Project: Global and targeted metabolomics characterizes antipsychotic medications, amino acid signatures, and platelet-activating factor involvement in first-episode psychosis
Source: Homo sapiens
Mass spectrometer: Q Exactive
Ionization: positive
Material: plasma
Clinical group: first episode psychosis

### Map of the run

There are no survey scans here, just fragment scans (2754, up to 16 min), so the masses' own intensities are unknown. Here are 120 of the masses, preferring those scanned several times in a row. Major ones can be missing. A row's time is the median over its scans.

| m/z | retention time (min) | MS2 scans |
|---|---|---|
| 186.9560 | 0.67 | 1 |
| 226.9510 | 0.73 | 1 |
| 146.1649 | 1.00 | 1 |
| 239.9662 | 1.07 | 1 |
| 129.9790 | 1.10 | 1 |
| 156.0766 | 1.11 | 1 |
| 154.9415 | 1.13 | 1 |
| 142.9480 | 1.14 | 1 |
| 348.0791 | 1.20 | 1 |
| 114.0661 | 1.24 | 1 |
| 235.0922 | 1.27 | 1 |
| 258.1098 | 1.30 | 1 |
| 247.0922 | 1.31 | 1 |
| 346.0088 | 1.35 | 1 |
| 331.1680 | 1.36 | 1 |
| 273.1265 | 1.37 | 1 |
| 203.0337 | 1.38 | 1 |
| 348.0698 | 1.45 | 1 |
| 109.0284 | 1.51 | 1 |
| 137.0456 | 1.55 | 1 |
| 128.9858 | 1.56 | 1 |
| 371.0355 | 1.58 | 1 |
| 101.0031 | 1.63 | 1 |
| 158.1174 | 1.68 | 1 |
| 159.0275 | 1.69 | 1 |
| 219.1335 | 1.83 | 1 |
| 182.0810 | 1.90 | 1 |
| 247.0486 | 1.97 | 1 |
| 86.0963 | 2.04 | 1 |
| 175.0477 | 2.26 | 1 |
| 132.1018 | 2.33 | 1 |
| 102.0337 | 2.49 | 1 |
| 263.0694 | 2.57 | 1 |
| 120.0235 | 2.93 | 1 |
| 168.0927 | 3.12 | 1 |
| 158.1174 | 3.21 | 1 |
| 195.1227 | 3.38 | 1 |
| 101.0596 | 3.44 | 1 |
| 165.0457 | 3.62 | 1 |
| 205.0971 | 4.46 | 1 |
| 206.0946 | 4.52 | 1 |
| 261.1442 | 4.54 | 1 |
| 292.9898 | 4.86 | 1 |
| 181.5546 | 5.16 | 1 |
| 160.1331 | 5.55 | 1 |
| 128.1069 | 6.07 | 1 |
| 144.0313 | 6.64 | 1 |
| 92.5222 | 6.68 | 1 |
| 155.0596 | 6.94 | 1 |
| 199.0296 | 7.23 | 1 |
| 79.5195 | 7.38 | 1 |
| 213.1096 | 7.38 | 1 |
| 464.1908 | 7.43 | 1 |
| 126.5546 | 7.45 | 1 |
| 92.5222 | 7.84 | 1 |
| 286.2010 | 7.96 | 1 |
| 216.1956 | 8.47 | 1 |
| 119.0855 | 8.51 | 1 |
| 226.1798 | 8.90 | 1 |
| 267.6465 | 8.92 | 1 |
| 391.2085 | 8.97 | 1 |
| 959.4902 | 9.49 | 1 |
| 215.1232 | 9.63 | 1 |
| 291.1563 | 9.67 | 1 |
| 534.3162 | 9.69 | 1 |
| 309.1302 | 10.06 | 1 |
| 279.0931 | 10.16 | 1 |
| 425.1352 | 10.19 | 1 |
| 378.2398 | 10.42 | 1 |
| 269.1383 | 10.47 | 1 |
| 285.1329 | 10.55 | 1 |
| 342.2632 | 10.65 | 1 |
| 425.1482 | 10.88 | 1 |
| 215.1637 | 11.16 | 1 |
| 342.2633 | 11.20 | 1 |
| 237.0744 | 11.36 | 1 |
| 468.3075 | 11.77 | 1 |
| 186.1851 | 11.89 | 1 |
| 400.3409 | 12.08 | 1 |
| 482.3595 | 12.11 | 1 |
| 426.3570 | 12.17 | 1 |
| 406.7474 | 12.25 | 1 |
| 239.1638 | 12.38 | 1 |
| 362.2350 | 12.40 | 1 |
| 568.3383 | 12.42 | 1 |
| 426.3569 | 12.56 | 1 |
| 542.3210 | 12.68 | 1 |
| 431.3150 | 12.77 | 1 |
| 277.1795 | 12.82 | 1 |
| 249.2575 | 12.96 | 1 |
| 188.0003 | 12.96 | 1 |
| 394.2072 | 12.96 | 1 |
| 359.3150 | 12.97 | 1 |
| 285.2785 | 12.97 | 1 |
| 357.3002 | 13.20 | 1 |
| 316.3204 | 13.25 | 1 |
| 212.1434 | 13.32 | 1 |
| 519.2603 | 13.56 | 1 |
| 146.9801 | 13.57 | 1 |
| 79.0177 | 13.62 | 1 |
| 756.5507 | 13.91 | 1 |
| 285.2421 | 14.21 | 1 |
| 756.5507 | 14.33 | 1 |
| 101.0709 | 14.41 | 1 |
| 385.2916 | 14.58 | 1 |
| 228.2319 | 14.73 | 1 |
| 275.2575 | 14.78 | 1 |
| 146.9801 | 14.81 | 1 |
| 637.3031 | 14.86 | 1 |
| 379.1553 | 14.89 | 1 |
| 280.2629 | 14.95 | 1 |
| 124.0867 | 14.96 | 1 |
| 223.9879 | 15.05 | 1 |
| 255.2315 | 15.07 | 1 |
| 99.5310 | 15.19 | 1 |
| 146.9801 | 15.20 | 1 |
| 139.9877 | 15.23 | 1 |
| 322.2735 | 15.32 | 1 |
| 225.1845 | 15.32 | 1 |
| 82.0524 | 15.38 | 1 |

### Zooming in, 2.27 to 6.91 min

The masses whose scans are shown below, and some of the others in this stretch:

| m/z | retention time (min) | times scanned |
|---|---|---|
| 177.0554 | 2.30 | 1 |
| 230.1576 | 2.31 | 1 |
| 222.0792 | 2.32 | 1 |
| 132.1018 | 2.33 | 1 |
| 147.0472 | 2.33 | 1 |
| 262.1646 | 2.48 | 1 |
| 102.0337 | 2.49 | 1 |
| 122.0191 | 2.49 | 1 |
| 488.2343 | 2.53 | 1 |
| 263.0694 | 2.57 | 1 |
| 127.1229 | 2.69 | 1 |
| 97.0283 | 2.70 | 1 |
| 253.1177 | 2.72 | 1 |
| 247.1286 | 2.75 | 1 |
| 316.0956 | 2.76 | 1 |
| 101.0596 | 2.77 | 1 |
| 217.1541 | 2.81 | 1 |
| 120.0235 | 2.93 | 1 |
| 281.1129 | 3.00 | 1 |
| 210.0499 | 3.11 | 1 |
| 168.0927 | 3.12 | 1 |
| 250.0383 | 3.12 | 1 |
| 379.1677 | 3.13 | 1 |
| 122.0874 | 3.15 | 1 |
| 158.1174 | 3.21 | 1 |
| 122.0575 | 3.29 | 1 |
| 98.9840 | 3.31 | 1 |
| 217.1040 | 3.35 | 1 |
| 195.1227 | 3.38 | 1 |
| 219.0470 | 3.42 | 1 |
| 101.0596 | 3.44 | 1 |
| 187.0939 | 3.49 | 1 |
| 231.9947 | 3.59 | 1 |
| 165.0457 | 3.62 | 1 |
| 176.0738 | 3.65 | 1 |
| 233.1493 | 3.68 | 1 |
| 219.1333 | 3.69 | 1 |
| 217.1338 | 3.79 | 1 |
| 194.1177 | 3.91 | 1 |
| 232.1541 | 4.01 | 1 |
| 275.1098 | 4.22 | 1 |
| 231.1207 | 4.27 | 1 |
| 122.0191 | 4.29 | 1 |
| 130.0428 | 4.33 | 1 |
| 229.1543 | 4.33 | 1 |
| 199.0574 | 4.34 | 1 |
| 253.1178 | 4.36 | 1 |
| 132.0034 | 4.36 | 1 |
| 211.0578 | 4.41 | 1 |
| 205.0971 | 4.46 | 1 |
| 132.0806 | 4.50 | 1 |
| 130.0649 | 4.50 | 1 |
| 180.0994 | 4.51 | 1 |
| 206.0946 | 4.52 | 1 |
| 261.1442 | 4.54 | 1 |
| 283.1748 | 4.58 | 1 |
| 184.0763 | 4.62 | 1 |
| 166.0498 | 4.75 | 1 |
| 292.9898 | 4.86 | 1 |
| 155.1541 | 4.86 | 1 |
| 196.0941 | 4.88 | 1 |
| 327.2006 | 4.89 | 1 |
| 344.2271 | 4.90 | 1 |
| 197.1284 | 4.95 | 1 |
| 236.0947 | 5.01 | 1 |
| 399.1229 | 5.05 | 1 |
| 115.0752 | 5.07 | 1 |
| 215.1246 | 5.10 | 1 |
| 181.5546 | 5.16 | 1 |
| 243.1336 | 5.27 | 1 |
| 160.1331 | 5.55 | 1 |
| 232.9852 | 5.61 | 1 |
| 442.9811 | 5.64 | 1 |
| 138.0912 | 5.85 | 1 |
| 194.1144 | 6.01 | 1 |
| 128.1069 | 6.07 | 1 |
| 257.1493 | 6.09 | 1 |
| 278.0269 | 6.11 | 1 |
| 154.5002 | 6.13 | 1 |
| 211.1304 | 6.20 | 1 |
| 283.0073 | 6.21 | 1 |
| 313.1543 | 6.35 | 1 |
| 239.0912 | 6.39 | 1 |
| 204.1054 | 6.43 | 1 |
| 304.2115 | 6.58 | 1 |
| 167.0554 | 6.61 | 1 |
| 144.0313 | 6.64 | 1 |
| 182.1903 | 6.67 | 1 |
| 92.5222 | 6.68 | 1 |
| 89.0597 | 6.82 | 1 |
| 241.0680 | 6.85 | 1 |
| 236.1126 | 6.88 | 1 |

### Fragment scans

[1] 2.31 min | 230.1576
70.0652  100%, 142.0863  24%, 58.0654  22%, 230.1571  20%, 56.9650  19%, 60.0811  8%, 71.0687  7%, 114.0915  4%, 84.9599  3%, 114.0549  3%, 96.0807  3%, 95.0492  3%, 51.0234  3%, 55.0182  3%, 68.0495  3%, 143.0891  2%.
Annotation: Ion formula C11H21N2O3+; adduct and structure open. What was isolated is the M+1 isotope of that ion. Confidence 0.98.

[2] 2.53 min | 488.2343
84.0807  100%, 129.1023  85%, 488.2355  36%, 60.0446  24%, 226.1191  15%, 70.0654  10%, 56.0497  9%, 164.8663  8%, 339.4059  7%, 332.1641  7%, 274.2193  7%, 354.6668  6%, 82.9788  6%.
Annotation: [M+H]+ of C20H33N5O9; probably Ac-SDKP, CC(=O)NC(CO)C(=O)NC(CC(=O)O)C(=O)NC(CCCCN)C(=O)N1CCCC1C(=O)O or a near isomer. Confidence 0.70. Likely class: Polypeptides.
Peak formulas, by exact mass: 488.2355 C20H34N5O9+ (precursor); 226.1191 C10H16N3O3+; 129.1023 C6H13N2O+; 84.0807 C5H10N+; 70.0654 C4H8N+; 60.0446 C2H6NO+; 56.0497 C3H6N+

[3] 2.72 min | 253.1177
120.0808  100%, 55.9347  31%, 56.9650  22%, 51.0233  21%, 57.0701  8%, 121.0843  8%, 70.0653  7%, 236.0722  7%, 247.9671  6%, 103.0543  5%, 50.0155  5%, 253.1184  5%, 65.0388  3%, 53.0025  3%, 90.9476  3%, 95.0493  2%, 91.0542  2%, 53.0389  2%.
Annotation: Ion C12H17N2O4+, likely [M+H]+ of C12H16N2O4; structure open. Confidence 0.80. Likely class: Carboxylic acids and derivatives.
Possible structures for C12H16N2O4 [M+H]+ (probability): H-Phe-Ser-OH, NC(Cc1ccccc1)C(=O)NC(CO)C(=O)O: 34%; Ser-phe, NC(CO)C(=O)NC(Cc1ccccc1)C(=O)O: 3%; something else: 63%
Peak formulas, by exact mass: 253.1184 C12H17N2O4+ (precursor); 120.0808 C8H10N+; 103.0543 C8H7+; 70.0653 C4H8N+; 57.0701 C4H9+; 51.0233 C4H3+

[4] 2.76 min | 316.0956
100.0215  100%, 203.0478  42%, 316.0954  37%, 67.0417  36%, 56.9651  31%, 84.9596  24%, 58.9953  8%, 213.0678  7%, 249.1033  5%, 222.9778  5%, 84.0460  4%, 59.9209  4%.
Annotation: Tentative composition C12H18N3O5S+. Confidence 0.60.
Peak formulas, by exact mass: 316.0954 C12H18N3O5S+ (precursor); 203.0478 C7H11N2O3S+; 100.0215 C4H6NS+; 58.9953 C2H3S+

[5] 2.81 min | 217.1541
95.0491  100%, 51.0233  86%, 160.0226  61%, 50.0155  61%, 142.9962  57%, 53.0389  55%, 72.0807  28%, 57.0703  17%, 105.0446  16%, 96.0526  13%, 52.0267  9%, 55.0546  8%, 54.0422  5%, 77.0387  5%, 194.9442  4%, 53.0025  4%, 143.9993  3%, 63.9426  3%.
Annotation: Tentative composition C10H21N2O3+. This spectrum alone may not be enough to confirm it. Confidence 0.79.
Possible structures for C10H20N2O3 [M+H]+ (probability): Valylvaline, CC(C)C(N)C(=O)NC(C(=O)O)C(C)C: 11%; something else: 89%
Peak formulas, by exact mass: 105.0446 C6H5N2+; 95.0491 C6H7O+; 77.0387 C6H5+; 72.0807 C4H10N+; 57.0703 C4H9+; 55.0546 C4H7+; 53.0389 C4H5+; 51.0233 C4H3+; 50.0155 C4H2+•

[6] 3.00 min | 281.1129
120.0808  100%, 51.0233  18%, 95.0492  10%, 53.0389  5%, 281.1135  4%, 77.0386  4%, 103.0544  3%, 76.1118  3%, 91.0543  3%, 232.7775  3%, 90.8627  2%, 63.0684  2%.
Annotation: Tentatively H-phe-asp-oh, NC(Cc1ccccc1)C(=O)NC(CC(=O)O)C(=O)O or a related isomer (C13H16N2O5, [M+H]+). Confidence 0.67. Likely class: Carboxylic acids and derivatives.
Peak formulas, by exact mass: 281.1135 C13H17N2O5+ (precursor); 120.0808 C8H10N+; 95.0492 C6H7O+; 53.0389 C4H5+; 51.0233 C4H3+

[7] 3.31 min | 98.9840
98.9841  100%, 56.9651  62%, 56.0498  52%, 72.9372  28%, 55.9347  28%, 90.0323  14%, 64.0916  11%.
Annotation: Reads as inorganic or metal-containing ion. Confidence 0.80.

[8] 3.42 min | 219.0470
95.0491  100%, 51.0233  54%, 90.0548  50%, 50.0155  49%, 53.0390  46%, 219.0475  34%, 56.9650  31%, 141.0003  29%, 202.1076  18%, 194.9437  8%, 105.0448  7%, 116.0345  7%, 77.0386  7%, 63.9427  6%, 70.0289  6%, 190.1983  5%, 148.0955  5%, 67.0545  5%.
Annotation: Likely Diphenylsulfone, O=S(=O)(c1ccccc1)c1ccccc1 (C12H10O2S, [M+H]+). Confidence 0.90. Likely class: Benzene and substituted derivatives.
Possible structures for C12H10O2S [M+H]+ (probability): Diphenylsulfone, O=S(=O)(c1ccccc1)c1ccccc1: 90%; something else: 10%
Peak formulas, by exact mass: 219.0475 C12H11O2S+ (precursor); 141.0003 C6H5O2S+ (piece *S(=O)(=O)c1ccccc1); 95.0491 C6H7O+; 77.0386 C6H5+ phenyl; 67.0545 C5H7+; 53.0390 C4H5+; 51.0233 C4H3+; 50.0155 C4H2+•

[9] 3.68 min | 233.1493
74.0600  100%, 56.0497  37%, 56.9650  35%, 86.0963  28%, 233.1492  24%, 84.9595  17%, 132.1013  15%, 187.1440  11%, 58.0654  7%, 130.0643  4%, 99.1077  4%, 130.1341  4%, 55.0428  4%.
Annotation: Ion C10H21N2O4+, likely [M+H]+ of C10H20N2O4; structure open. Confidence 0.95. Likely class: Carboxylic acids and derivatives.
Peak formulas, by exact mass: 233.1492 C10H21N2O4+ (precursor); 187.1440 C9H19N2O2+ loss of CH2O2; 132.1013 C6H14NO2+; 130.0643 C9H8N+; 86.0963 C5H12N+; 74.0600 C3H8NO+; 58.0654 C3H8N+; 56.0497 C3H6N+

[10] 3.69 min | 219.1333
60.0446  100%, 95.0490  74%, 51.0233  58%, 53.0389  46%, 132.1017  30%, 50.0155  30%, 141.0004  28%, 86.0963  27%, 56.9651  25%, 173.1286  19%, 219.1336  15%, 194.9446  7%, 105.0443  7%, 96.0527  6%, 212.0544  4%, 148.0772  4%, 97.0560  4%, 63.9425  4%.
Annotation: Tentatively Serylleucine, CC(C)CC(NC(=O)C(N)CO)C(=O)O or a related isomer (C9H18N2O4, [M+H]+). Confidence 0.63. Likely class: Carboxylic acids and derivatives. This scan alone may not settle the call.
Peak formulas, by exact mass: 219.1336 C9H19N2O4+ (precursor); 173.1286 C8H17N2O2+ loss of CH2O2; 132.1017 C6H14NO2+ loss of C3H5NO2; 105.0443 C6H5N2+; 95.0490 C6H7O+; 86.0963 C5H12N+; 60.0446 C2H6NO+; 53.0389 C4H5+; 51.0233 C4H3+; 50.0155 C4H2+•

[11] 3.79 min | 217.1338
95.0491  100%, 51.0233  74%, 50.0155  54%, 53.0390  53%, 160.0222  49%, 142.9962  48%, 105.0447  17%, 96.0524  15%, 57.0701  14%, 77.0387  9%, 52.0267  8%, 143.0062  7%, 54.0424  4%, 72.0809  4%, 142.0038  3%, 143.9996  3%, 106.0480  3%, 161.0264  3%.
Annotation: Formula candidates: C13H17N2O+, score 0.68. Top candidate: [M+H]+ of C13H16N2O. Under C13H17N2O+: fragments: 105.0447 C6H5N2+, 95.0491 C6H7O+, 77.0387 C6H5+, 57.0701 C4H9+, 53.0390 C4H5+, 51.0233 C4H3+.

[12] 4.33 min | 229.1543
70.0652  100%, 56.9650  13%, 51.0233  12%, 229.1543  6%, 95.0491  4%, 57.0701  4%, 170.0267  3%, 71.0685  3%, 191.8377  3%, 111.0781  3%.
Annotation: Tentatively Pro-ile, CCC(C)C(NC(=O)C1CCCN1)C(=O)O or a related isomer (C11H20N2O3, [M+H]+). Confidence 0.56. Likely class: Carboxylic acids and derivatives.
Possible structures for C11H20N2O3 [M+H]+ (probability): Pro-ile, CCC(C)C(NC(=O)C1CCCN1)C(=O)O: 23%; something else: 77%
Peak formulas, by exact mass: 229.1543 C11H21N2O3+ (precursor); 95.0491 C6H7O+; 70.0652 C4H8N+; 51.0233 C4H3+

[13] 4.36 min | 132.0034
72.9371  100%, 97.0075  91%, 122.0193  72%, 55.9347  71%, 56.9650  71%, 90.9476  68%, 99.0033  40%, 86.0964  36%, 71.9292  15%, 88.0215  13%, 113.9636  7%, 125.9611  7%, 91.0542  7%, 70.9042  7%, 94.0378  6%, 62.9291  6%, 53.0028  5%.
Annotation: Unknown.

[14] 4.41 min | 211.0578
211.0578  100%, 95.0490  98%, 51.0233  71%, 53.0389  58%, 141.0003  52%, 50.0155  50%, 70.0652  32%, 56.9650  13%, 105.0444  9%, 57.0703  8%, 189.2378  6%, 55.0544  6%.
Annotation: Small ions: 105.0444 C6H5N2+, 95.0490 C6H7O+, 57.0703 C4H9+, 55.0544 C4H7+, 53.0389 C4H5+, 51.0233 C4H3+.

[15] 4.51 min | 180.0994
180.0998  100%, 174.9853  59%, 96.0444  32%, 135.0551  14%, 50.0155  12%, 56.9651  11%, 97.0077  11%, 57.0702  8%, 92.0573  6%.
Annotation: Ion formula C8H15NNaO2+; adduct and structure open. Another ion of the same compound would help confirm this.

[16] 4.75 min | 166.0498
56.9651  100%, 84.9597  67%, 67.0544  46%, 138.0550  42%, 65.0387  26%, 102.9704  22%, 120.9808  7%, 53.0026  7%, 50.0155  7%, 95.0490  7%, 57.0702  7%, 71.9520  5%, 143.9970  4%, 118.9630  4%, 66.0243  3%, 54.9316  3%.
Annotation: Tentative composition C8H8NO3+. This spectrum alone may not be enough to confirm it. Some main peaks are unassigned, so the spectrum may be mixed.

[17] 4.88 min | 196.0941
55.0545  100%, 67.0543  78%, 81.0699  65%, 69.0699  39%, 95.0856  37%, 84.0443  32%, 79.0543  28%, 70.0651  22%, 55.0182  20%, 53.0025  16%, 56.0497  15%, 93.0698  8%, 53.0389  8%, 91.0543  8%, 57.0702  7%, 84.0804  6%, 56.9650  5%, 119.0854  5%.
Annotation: Tentative composition C8H15NNaO3+. Another ion of the same compound would help confirm this. Confidence 0.83.
Peak formulas, by exact mass: 95.0856 C7H11+; 93.0698 C7H9+; 91.0543 C7H7+; 84.0804 C5H10N+; 84.0443 C4H6NO+; 81.0699 C6H9+; 79.0543 C6H7+; 70.0651 C4H8N+; 69.0699 C5H9+; 67.0543 C5H7+; 57.0702 C4H9+; 56.0497 C3H6N+; 55.0545 C4H7+; 55.0182 C3H3O+; 53.0389 C4H5+; 53.0025 C3HO+

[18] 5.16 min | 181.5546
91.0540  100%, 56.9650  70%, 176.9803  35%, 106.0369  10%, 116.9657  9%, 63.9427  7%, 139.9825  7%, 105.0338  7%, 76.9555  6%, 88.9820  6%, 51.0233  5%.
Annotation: No annotation.

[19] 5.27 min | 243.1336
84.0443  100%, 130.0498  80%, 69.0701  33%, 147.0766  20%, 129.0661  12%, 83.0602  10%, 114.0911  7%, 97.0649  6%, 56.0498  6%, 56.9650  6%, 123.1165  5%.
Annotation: Ion C11H19N2O4+, likely [M+H]+ of C11H18N2O4; structure open. Confidence 0.72. Likely class: Carboxylic acids and derivatives.
Peak formulas, by exact mass: 147.0766 C5H11N2O3+ loss of C6H8O; 130.0498 C5H8NO3+; 129.0661 C5H9N2O2+; 123.1165 C9H15+; 114.0911 C6H12NO+; 97.0649 C6H9O+; 84.0443 C4H6NO+; 83.0602 C4H7N2+; 69.0701 C5H9+; 56.0498 C3H6N+

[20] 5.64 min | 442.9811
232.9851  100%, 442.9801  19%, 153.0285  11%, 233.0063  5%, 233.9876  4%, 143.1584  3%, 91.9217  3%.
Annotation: Reads as inorganic or metal-containing ion. Confidence 0.80.

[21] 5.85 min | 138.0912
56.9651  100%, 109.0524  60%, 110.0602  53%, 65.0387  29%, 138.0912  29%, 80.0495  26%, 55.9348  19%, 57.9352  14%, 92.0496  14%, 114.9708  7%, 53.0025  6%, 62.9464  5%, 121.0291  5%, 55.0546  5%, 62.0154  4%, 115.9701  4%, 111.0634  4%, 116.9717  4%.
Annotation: Ion formula C8H12NO+; adduct and structure open. Confidence 0.98.
Peak formulas, by exact mass: 138.0912 C8H12NO+ (precursor); 110.0602 C6H8NO+ loss of C2H4; 109.0524 C6H7NO+•; 92.0496 C6H6N+ loss of C2H6O; 80.0495 C5H6N+ loss of C3H6O; 65.0387 C5H5+ loss of C3H7NO; 55.0546 C4H7+ loss of C4H5NO; 53.0025 C3HO+ loss of C5H11N

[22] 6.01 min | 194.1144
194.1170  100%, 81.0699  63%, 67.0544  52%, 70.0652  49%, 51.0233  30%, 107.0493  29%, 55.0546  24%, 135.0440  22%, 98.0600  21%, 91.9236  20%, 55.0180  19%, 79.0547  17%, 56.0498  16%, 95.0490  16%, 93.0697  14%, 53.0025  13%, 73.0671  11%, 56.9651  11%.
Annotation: Tentative composition C11H16NO2+. Confidence 0.83.
Peak formulas, by exact mass: 194.1170 C11H16NO2+ (precursor); 135.0440 C8H7O2+ loss of C3H9N; 107.0493 C7H7O+ loss of C4H9NO; 98.0600 C5H8NO+ loss of C6H8O; 95.0490 C6H7O+ loss of C5H9NO; 93.0697 C7H9+; 81.0699 C6H9+; 79.0547 C6H7+; 70.0652 C4H8N+; 67.0544 C5H7+; 56.0498 C3H6N+; 55.0546 C4H7+; 55.0180 C3H3O+; 53.0025 C3HO+; 51.0233 C4H3+

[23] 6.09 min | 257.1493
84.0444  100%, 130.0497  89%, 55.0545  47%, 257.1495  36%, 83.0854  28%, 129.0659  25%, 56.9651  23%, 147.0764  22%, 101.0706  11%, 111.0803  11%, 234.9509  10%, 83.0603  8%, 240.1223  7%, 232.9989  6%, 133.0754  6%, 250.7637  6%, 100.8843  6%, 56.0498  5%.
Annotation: Ion C12H21N2O4+, likely [M+H]+ of C12H20N2O4; structure open. Confidence 0.93. Likely class: Carboxylic acids and derivatives.
Possible structures for C12H20N2O4 [M+H]+ (probability): 5-amino-2-(hept-2-enoylamino)-5-oxopentanoic acid, CCCCC=CC(=O)NC(CCC(N)=O)C(=O)O (in silico): 6%; N(2)-[(2E)-3-methylhex-2-enoyl]-glutamine, CCCC(C)=CC(=O)NC(CCC(N)=O)C(=O)O: 4%; something else: 90%
Peak formulas, by exact mass: 257.1495 C12H21N2O4+ (precursor); 240.1223 C12H18NO4+ loss of NH3; 147.0764 C5H11N2O3+; 133.0754 C8H9N2+; 130.0497 C5H8NO3+; 129.0659 C5H9N2O2+; 111.0803 C7H11O+; 101.0706 C4H9N2O+; 84.0444 C4H6NO+; 83.0854 C6H11+; 83.0603 C4H7N2+; 56.0498 C3H6N+; 55.0545 C4H7+

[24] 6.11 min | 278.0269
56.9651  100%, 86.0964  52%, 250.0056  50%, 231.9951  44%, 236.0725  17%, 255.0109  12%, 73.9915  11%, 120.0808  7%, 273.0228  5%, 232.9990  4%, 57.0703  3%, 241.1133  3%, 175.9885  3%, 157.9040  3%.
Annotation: Unassigned.

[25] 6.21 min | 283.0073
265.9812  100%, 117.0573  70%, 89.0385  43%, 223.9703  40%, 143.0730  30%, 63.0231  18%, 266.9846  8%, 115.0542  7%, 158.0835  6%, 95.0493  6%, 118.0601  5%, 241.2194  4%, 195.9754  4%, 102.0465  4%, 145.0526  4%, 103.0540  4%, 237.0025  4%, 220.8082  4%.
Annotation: Ion C11H12BrN2O2+, likely [M+H]+ of C11H11BrN2O2; structure open. Confidence 0.99. Likely class: Indoles and derivatives.
Possible structures for C11H11BrN2O2 [M+H]+ (probability): 2-amino-3-(6-bromo-1H-indol-3-yl)propanoic acid, NC(Cc1c[nH]c2cc(Br)ccc12)C(=O)O: 33%; 5-Bromo-tryptophan, NC(Cc1c[nH]c2ccc(Br)cc12)C(=O)O: 22%; something else: 45%
Peak formulas, by exact mass: 265.9812 C11H9BrNO2+ loss of NH3; 237.0025 C10H10BrN2+ loss of CH2O2; 223.9703 C9H7BrNO+ loss of C2H5NO; 195.9754 C8H7BrN+ loss of C3H5NO2; 143.0730 C10H9N+•; 117.0573 C8H7N+•; 115.0542 C9H7+; 103.0540 C8H7+; 95.0493 C6H7O+; 89.0385 C7H5+; 63.0231 C5H3+

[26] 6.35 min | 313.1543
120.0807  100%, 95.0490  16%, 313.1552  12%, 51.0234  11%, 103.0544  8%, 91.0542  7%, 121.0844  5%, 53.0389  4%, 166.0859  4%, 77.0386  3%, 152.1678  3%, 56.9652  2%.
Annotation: Neutral formula C18H20N2O3 ([M+H]+); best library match Phe-Phe, SMILES NC(Cc1ccccc1)C(=O)NC(Cc1ccccc1)C(=O)O. No standard was run, so an isomer is possible. Compound class: Carboxylic acids and derivatives.
Peak formulas, by exact mass: 313.1552 C18H21N2O3+ (precursor); 166.0859 C9H12NO2+ (piece *NC(Cc1ccccc1)C(=O)O); 120.0807 C8H10N+ phenylalanine immonium; 103.0544 C8H7+; 95.0490 C6H7O+; 91.0542 C7H7+ benzyl/tropylium; 77.0386 C6H5+ phenyl; 53.0389 C4H5+; 51.0234 C4H3+

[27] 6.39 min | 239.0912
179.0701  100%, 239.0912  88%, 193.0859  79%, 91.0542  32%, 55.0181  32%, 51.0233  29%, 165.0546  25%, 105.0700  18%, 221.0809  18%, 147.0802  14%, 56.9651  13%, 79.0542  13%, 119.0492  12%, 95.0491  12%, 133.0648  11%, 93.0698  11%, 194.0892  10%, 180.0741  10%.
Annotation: Ion C12H15O5+, likely [M+H]+ of C12H14O5; structure open. Confidence 0.87.
Possible structures for C12H14O5 [M+H]+ (probability): 3-carboxy-4-methyl-5-propylene-2-furanpropanoic acid, CC=Cc1oc(CCC(=O)O)c(C(=O)O)c1C: 25%; 3,4-dimethyl-5-carboxyethyl-2-furanacrylic acid, Cc1c(C=CC(=O)O)oc(CCC(=O)O)c1C: 3%; something else: 72%
Peak formulas, by exact mass: 239.0912 C12H15O5+ (precursor); 221.0809 C12H13O4+ loss of H2O; 193.0859 C11H13O3+ loss of CH2O2; 179.0701 C10H11O3+ loss of C2H4O2; 165.0546 C9H9O3+ loss of C3H6O2; 147.0802 C10H11O+ loss of C2H4O4; 133.0648 C9H9O+; 119.0492 C8H7O+; 105.0700 C8H9+; 95.0491 C6H7O+; 93.0698 C7H9+; 91.0542 C7H7+; 79.0542 C6H7+; 55.0181 C3H3O+; 51.0233 C4H3+

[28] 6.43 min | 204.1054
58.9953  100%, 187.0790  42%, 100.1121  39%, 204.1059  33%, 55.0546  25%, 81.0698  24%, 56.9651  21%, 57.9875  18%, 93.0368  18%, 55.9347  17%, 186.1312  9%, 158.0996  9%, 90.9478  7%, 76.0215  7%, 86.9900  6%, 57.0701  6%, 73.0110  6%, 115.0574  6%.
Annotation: Ion C9H18NO2S+, likely [M+H]+ of C9H17NO2S; structure open. Confidence 0.95. Likely class: Carboxylic acids and derivatives.
Possible structures for C9H17NO2S [M+H]+ (probability): 2-pentyl-1,3-thiazolidine-4-carboxylic acid, CCCCCC1NC(C(=O)O)CS1: 28%; 2-pentan-2-yl-1,3-thiazolidine-4-carboxylic acid, CCCC(C)C1NC(C(=O)O)CS1: 7%; something else: 65%
Peak formulas, by exact mass: 204.1059 C9H18NO2S+ (precursor); 187.0790 C9H15O2S+ loss of NH3; 158.0996 C8H16NS+ loss of CH2O2; 115.0574 C6H11S+ loss of C3H7NO2; 100.1121 C6H14N+; 93.0368 C3H9OS+; 86.9900 C3H3OS+; 81.0698 C6H9+; 76.0215 C2H6NS+; 73.0110 C3H5S+; 58.9953 C2H3S+; 57.0701 C4H9+; 55.0546 C4H7+

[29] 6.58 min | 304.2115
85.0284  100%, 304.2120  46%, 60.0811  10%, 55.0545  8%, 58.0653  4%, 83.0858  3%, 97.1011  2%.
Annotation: acylcarnitine; CAR 8:0;O; C15H29NO5; [M+H]+. The places of the oxygens and of any double bond are not determined.
Peak formulas, by exact mass: 304.2120 C15H30NO5+ (precursor); 85.0284 C4H5O2+; 60.0811 C3H10N+; 55.0545 C4H7+

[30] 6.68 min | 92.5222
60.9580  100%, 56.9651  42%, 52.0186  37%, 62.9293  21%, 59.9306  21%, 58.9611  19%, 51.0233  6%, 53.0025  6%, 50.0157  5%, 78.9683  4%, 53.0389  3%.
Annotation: Not annotated.

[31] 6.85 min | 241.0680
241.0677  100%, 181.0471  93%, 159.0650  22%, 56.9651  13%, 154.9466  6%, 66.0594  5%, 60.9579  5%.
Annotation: Tentatively triacetin, CC(=O)OCC(COC(C)=O)OC(C)=O (C9H14O6, [M+Na]+). Confidence 0.55.
Possible structures for C9H14O6 [M+Na]+ (probability): triacetin, CC(=O)OCC(COC(C)=O)OC(C)=O: 55%; dimethyl 3-acetyloxypentanedioate, COC(=O)CC(CC(=O)OC)OC(C)=O: 5%; something else: 40%
Peak formulas, by exact mass: 241.0677 C9H14NaO6+ (precursor); 181.0471 C7H10NaO4+ loss of C2H4O2; 159.0650 C7H11O4+ loss of C2H3NaO2

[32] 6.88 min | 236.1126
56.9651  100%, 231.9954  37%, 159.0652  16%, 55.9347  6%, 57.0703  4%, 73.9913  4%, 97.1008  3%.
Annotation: Elutes with scan 31, and the two masses fit one molecule, C9H14O6, as [M+Na]+ there and [M+NH4]+ here. So this ion is probably C9H18NO6+.

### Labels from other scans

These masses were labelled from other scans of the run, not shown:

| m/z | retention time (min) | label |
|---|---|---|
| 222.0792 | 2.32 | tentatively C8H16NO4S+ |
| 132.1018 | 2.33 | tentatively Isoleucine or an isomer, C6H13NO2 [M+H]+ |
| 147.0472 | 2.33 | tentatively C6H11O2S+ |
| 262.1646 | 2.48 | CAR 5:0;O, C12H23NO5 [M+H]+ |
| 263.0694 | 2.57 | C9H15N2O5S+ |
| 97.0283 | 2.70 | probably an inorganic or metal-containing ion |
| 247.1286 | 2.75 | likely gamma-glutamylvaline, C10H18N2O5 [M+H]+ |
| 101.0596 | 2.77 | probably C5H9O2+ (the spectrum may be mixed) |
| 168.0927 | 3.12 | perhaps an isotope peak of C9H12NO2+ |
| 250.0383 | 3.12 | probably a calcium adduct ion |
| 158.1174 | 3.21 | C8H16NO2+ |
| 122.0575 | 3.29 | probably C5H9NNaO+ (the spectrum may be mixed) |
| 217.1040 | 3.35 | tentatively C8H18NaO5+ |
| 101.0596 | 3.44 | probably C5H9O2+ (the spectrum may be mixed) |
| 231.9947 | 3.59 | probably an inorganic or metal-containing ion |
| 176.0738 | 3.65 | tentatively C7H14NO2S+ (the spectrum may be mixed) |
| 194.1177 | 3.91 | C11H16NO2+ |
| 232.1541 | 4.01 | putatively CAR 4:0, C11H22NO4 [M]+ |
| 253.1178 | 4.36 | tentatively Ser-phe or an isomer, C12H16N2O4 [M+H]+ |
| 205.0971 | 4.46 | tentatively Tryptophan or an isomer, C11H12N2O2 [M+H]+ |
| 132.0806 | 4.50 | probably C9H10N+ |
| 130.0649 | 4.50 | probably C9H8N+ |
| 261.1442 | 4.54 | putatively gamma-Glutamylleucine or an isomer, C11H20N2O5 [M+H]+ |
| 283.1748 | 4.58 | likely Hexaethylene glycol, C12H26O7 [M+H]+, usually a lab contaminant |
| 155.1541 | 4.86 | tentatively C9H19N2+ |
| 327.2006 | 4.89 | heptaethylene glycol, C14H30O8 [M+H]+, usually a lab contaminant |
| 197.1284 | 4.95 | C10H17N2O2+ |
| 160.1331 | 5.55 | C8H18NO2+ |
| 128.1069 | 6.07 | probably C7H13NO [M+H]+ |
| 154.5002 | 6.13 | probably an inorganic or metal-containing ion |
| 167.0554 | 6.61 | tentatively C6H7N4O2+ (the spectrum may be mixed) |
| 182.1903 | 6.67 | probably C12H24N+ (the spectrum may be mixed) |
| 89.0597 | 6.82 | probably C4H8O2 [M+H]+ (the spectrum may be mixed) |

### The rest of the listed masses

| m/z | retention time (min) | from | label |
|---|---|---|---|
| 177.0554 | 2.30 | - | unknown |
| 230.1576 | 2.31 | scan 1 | perhaps an isotope peak of C11H21N2O3+ |
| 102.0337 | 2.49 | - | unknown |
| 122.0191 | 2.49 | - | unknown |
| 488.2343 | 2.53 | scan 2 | likely Ac-SDKP or an isomer, C20H33N5O9 [M+H]+ |
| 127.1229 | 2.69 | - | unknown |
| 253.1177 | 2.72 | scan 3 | probably C12H16N2O4 [M+H]+ |
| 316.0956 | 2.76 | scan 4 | tentatively C12H18N3O5S+ |
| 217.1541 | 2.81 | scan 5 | tentatively C10H21N2O3+ |
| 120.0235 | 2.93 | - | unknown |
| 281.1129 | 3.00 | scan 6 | tentatively H-phe-asp-oh or an isomer, C13H16N2O5 [M+H]+ |
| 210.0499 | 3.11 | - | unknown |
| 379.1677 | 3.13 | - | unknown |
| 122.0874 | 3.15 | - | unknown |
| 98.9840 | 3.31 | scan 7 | probably an inorganic or metal-containing ion |
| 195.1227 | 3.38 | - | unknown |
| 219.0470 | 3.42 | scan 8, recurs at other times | likely Diphenylsulfone, C12H10O2S [M+H]+, usually a lab contaminant (perhaps background, or a peak's tail) |
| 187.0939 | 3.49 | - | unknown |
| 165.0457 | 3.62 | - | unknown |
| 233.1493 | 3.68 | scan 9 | probably C10H20N2O4 [M+H]+ |
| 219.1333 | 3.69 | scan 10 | tentatively Serylleucine or an isomer, C9H18N2O4 [M+H]+ |
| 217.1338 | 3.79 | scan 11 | unknown |
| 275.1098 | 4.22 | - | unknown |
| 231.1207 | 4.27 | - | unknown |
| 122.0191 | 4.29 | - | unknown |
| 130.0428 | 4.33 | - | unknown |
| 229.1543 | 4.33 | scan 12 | tentatively Pro-ile or an isomer, C11H20N2O3 [M+H]+ |
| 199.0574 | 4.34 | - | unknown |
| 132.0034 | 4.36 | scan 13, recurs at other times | unknown (perhaps background, or a peak's tail) |
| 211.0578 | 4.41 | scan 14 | unknown |
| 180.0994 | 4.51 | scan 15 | probably C8H15NNaO2+ |
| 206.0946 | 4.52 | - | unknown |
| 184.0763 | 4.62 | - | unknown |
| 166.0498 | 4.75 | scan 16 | tentatively C8H8NO3+ (the spectrum may be mixed) |
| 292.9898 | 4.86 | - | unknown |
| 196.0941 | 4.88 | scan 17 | tentatively C8H15NNaO3+ |
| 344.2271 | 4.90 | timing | probably [M+NH4]+ of the molecule that gives 327.2006 (heptaethylene glycol), usually a lab contaminant |
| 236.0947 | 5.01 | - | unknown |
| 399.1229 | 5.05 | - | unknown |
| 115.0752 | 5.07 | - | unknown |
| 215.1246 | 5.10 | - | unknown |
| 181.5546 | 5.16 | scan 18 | unknown |
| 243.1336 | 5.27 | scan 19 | probably C11H18N2O4 [M+H]+ |
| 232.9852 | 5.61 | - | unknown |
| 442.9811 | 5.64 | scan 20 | probably an inorganic or metal-containing ion |
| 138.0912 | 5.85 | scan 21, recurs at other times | C8H12NO+ (perhaps background, or a peak's tail) |
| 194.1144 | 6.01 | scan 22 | tentatively C11H16NO2+ |
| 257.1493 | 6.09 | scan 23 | probably C12H20N2O4 [M+H]+ |
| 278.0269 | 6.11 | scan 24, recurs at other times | unknown (perhaps background, or a peak's tail) |
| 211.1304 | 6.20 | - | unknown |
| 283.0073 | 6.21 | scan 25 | probably C11H11BrN2O2 [M+H]+ |
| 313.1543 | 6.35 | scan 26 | putatively Phe-Phe, C18H20N2O3 [M+H]+ |
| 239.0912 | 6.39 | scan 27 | probably C12H14O5 [M+H]+ |
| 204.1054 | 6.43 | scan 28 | probably C9H17NO2S [M+H]+ |
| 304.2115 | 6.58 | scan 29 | CAR 8:0;O, C15H29NO5 [M+H]+ |
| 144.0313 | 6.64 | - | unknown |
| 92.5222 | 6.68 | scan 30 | unknown |
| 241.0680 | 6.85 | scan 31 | tentatively triacetin, C9H14O6 [M+Na]+ |
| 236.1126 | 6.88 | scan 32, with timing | probably [M+NH4]+ of the molecule that gives 241.0680 (tentatively triacetin) |

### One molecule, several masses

- At 4.89 min, 2 masses probably come from one molecule, heptaethylene glycol (C14H30O8), usually a lab contaminant: 327.2006 [M+H]+ and 344.2271 [M+NH4]+.
- At 6.85 min, 2 masses probably come from one molecule, tentatively triacetin (C9H14O6): 241.0680 [M+Na]+ and 236.1126 [M+NH4]+.